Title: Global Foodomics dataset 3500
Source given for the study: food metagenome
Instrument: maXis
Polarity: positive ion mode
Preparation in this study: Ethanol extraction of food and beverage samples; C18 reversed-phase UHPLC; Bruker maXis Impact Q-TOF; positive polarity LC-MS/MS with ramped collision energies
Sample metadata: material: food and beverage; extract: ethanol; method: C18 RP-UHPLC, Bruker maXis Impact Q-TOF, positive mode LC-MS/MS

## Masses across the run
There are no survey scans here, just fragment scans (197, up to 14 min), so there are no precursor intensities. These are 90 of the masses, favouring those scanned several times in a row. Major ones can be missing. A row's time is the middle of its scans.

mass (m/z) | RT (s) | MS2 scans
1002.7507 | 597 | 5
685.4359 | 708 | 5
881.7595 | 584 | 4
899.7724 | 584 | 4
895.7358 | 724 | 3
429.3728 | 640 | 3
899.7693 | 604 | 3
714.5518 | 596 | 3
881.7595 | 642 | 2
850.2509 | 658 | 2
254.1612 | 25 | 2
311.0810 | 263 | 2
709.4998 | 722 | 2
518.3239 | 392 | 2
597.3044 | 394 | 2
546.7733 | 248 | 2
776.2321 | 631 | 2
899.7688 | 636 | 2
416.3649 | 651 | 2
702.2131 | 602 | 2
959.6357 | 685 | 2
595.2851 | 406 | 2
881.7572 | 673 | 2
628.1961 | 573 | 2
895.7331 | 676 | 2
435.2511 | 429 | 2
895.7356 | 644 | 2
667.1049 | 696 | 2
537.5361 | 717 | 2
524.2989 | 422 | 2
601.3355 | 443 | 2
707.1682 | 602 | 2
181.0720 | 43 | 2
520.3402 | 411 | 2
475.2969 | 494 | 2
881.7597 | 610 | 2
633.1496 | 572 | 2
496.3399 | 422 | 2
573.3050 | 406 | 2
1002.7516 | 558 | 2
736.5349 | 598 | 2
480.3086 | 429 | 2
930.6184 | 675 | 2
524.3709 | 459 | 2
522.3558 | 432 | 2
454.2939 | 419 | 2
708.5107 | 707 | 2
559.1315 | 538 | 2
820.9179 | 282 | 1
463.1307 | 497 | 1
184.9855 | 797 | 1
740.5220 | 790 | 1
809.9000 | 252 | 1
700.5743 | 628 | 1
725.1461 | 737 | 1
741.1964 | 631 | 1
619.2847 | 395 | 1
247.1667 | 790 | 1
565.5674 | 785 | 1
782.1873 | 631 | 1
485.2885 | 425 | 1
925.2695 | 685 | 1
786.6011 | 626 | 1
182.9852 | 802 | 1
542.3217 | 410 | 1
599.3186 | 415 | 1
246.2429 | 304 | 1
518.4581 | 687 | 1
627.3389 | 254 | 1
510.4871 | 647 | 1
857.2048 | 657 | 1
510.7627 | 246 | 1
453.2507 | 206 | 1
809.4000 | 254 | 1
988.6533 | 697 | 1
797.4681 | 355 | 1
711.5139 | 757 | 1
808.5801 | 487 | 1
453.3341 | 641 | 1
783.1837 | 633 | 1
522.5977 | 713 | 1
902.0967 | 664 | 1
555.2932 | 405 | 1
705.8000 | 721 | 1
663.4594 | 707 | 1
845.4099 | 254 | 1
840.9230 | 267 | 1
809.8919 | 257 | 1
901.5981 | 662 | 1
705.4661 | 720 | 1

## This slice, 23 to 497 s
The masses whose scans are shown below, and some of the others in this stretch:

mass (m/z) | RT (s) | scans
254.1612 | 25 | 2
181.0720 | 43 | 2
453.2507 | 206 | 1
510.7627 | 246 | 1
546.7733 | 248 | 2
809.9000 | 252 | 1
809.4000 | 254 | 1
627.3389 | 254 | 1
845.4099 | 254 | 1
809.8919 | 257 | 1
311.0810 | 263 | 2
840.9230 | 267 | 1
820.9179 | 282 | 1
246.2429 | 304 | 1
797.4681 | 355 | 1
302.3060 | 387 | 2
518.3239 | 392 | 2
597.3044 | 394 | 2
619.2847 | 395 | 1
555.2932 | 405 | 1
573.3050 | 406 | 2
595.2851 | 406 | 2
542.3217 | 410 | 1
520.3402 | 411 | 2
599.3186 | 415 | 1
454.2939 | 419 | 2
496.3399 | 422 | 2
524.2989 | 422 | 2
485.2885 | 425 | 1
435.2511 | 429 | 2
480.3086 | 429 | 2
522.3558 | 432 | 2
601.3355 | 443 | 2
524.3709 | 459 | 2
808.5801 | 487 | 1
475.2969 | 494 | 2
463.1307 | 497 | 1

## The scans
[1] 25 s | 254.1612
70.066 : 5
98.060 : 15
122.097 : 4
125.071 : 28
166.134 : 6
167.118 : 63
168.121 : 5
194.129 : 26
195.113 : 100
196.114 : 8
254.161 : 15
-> Composition C11H20N5O2+; not identified further. Class: Carboxylic acids and derivatives.
Peak assignments:
  98.060: C5H8NO+
  122.097: C8H12N+
  125.071: C6H9N2O+
  166.134: C9H16N3+ loss of C2H4N2O2
  167.118: C9H15N2O+ loss of C2H5N3O
  194.129: C10H16N3O+ loss of CH4N2O
  195.113: C10H15N2O2+ loss of CH5N3
  254.161: precursor

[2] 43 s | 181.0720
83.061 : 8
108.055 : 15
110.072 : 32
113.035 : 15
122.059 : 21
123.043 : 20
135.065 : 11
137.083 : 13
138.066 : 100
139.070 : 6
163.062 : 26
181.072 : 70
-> Theobromine, C7H8N4O2, [M+H]+, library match (level 2). SMILES Cn1cnc2c1c(=O)[nH]c(=O)n2C. Belongs to Imidazopyrimidines.
Peak assignments:
  83.061: C4H7N2+ loss of C3H2N2O2
  108.055: C5H6N3+ loss of C2H3NO2
  110.072: C5H8N3+ loss of C2HNO2
  113.035: C4H5N2O2+ loss of C3H4N2
  123.043: C5H5N3O+•
  137.083: C6H9N4+ loss of CO2
  138.066: C6H8N3O+ loss of HNCO
  163.062: C7H7N4O+ loss of H2O
  181.072: precursor

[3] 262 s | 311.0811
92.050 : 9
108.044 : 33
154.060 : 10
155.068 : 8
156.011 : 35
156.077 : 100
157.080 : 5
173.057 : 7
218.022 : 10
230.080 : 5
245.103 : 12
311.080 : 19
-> [M+H]+ of C12H14N4O4S, probably Sulfadimethoxine, COc1cc(NS(=O)(=O)c2ccc(N)cc2)nc(OC)n1. Class: Benzene and substituted derivatives.
Candidates for C12H14N4O4S [M+H]+, with the chance of each:
  0.79 Sulfadimethoxine, COc1cc(NS(=O)(=O)c2ccc(N)cc2)nc(OC)n1
  0.09 sulphamoprine, COc1cc(OC)nc(NS(=O)(=O)c2ccc(N)cc2)n1
  0.05 Sulfadoxine, COc1ncnc(NS(=O)(=O)c2ccc(N)cc2)c1OC
  0.07 other
Peak assignments:
  92.050: C6H6N+ (piece *c1ccc(N)cc1)
  108.044: C6H6NO+
  154.060: C6H8N3O2+ (piece *Nc1cc(OC)nc(OC)n1)
  156.011: C6H6NO2S+ (piece *S(=O)(=O)c1ccc(N)cc1)
  156.077: C6H10N3O2+ (piece *Nc1cc(OC)nc(OC)n1)
  245.103: C12H13N4O2+ loss of H2O2S
  311.080: precursor

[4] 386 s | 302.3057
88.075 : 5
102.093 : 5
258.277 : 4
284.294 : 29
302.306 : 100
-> Composition C18H40NO2+; not identified further. This scan alone may not settle the call.

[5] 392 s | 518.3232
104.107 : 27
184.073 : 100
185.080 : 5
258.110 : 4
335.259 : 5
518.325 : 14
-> Lipid: LPC 18:3 (C26H48NO7P, [M+H]+).
Peak assignments:
  104.107: C5H14NO+
  184.073: C5H15NO4P+
  185.080: C9H13O4+
  258.110: C8H21NO6P+
  335.259: C21H35O3+
  518.325: precursor

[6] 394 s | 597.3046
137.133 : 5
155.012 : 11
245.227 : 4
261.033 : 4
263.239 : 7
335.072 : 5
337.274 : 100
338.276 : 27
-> A weak lead: LPI 18:2, C27H49O12P, [M+H]+. This scan alone may not settle the call.
Peak assignments:
  137.133: C10H17+
  155.012: C3H8O5P+
  245.227: C18H29+
  337.274: C21H37O3+

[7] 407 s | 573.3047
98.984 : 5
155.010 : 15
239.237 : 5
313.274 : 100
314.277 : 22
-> Probably LPI 16:0, C25H49O12P, as [M+H]+.
Peak assignments:
  98.984: H4O4P+
  155.010: C3H8O5P+
  239.237: C16H31O+
  313.274: C19H37O3+

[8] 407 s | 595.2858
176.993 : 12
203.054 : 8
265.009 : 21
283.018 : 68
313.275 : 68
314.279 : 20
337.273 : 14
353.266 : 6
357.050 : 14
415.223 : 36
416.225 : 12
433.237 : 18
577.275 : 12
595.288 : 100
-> Elutes with scan 7, and the two masses fit one molecule, C25H49O12P, as [M+H]+ there and [M+Na]+ here. Probably LPI 16:0, C25H49O12P, as [M+Na]+.
Peak assignments:
  176.993: C3H7NaO5P+
  265.009: C6H11NaO8P+
  313.275: C19H37O3+
  337.273: C21H37O3+
  353.266: C19H38NaO4+
  415.223: C19H37NaO6P+
  577.275: C25H47NaO11P+ loss of H2O
  595.288: precursor

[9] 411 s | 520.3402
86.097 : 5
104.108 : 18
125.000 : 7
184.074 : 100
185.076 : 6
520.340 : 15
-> [M+H]+ of LPC 18:2, C26H50NO7P (rule-based lipid annotation).
Peak assignments:
  86.097: C5H12N+
  104.108: C5H14NO+
  125.000: C2H6O4P+
  184.074: C5H15NO4P+
  520.340: precursor

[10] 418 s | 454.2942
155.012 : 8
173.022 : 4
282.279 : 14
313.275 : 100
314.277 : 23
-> Lipid: LPE 16:0 (C21H44NO7P, [M+H]+).
Peak assignments:
  173.022: C3H10O6P+
  282.279: C18H36NO+
  313.275: C19H37O3+

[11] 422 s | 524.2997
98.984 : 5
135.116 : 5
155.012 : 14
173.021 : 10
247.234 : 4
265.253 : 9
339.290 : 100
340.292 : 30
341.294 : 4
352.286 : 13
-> Level 3: C24H46NO9P | [M+H]+ | LPS 18:1 or isomer. (lysophosphatidylserine).
Peak assignments:
  98.984: H4O4P+
  173.021: C3H10O6P+
  265.253: C18H33O+
  339.290: C21H39O3+
  352.286: C21H38NO3+

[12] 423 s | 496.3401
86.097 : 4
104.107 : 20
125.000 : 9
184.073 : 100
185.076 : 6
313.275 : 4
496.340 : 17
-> lysophosphatidylcholine; LPC 16:0; C24H50NO7P; [M+H]+.
Peak assignments:
  86.097: C5H12N+
  104.107: C5H14NO+
  125.000: C2H6O4P+
  184.073: C5H15NO4P+
  313.275: C19H37O3+
  496.340: precursor

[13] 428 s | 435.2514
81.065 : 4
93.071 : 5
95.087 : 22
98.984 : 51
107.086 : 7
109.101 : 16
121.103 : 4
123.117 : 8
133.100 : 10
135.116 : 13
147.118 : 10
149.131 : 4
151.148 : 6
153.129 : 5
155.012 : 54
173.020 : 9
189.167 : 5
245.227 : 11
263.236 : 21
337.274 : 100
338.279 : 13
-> A weak lead: LPA 18:2, C21H39O7P, [M+H]+.
Peak assignments:
  93.071: C7H9+
  98.984: H4O4P+
  107.086: C8H11+
  109.101: C8H13+
  123.117: C9H15+
  135.116: C10H15+
  151.148: C11H19+
  245.227: C18H29+
  337.274: C21H37O3+ loss of H3PO4

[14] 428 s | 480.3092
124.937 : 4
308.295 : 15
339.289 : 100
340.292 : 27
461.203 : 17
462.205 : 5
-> lysophosphatidylethanolamine; LPE 18:1; C23H46NO7P; [M+H]+.
Peak assignments:
  308.295: C20H38NO+
  339.289: C21H39O3+

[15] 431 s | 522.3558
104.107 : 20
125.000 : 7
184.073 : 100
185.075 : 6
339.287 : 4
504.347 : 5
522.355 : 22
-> LPC 18:1, C26H52NO7P, [M+H]+; lysophosphatidylcholine by its class-specific fragments.
Peak assignments:
  104.107: C5H14NO+
  125.000: C2H6O4P+
  184.073: C5H15NO4P+
  504.347: C26H51NO6P+ loss of H2O
  522.355: precursor

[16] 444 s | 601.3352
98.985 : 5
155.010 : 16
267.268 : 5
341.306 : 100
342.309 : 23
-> Probably LPI 18:0, C27H53O12P, as [M+H]+.
Peak assignments:
  98.985: H4O4P+
  155.010: C3H8O5P+
  267.268: C18H35O+
  341.306: C21H41O3+

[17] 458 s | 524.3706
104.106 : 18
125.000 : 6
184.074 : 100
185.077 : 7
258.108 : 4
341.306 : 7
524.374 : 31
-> [M+H]+ of LPC 18:0, C26H54NO7P (rule-based lipid annotation). Branching and the place of the chain on the backbone are not determined.
Peak assignments:
  125.000: C2H6O4P+
  184.074: C5H15NO4P+
  341.306: C21H41O3+
  524.374: precursor

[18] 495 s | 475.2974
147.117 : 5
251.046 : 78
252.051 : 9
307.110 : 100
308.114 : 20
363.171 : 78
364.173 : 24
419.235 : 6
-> Likely formula C28H43O4P ([M+H]+, ion C28H44O4P+).

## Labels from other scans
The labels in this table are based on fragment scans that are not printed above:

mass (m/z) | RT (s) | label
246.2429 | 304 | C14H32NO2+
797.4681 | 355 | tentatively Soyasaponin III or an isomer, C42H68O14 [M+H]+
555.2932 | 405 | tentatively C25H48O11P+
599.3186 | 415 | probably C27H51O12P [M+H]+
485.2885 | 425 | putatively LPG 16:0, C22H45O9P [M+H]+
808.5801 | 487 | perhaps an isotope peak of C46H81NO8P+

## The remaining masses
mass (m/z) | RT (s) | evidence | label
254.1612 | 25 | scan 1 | C11H20N5O2+
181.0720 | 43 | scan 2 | putatively Theobromine, C7H8N4O2 [M+H]+
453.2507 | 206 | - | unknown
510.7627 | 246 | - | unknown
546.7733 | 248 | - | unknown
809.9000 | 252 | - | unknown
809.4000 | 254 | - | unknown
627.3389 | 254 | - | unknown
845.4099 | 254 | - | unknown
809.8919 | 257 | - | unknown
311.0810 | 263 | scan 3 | likely Sulfadimethoxine, C12H14N4O4S [M+H]+, often an added standard
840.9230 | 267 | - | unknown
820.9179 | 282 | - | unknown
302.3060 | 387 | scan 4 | probably C18H40NO2+
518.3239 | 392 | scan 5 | LPC 18:3, C26H48NO7P [M+H]+
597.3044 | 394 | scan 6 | tentatively LPI 18:2, C27H49O12P [M+H]+
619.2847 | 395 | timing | probably [M+Na]+ of the molecule that gives 597.3044 (tentatively LPI 18:2)
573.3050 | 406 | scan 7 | likely LPI 16:0, C25H49O12P [M+H]+
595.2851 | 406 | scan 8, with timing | probably [M+Na]+ of the molecule that gives 573.3050 (likely LPI 16:0)
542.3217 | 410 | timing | probably [M+Na]+ of the molecule that gives 520.3402 (LPC 18:2)
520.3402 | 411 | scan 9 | LPC 18:2, C26H50NO7P [M+H]+
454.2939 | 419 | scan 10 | LPE 16:0, C21H44NO7P [M+H]+
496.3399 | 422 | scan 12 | LPC 16:0, C24H50NO7P [M+H]+
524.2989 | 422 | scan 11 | tentatively LPS 18:1 or an isomer, C24H46NO9P [M+H]+
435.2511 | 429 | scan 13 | tentatively LPA 18:2, C21H39O7P [M+H]+
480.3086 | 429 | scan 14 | LPE 18:1, C23H46NO7P [M+H]+
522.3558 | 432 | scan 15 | LPC 18:1, C26H52NO7P [M+H]+
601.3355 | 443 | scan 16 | likely LPI 18:0, C27H53O12P [M+H]+
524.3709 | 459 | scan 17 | LPC 18:0, C26H54NO7P [M+H]+
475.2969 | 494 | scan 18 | probably C28H43O4P [M+H]+
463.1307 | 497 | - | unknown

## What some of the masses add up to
- At 394 s, 2 masses probably come from one molecule, tentatively LPI 18:2 (C27H49O12P): 597.3044 [M+H]+ and 619.2847 [M+Na]+.
- At 406 s, 2 masses probably come from one molecule, likely LPI 16:0 (C25H49O12P): 573.3050 [M+H]+ and 595.2851 [M+Na]+.
- At 411 s, 2 masses probably come from one molecule, LPC 18:2 (C26H50NO7P): 520.3402 [M+H]+ and 542.3217 [M+Na]+.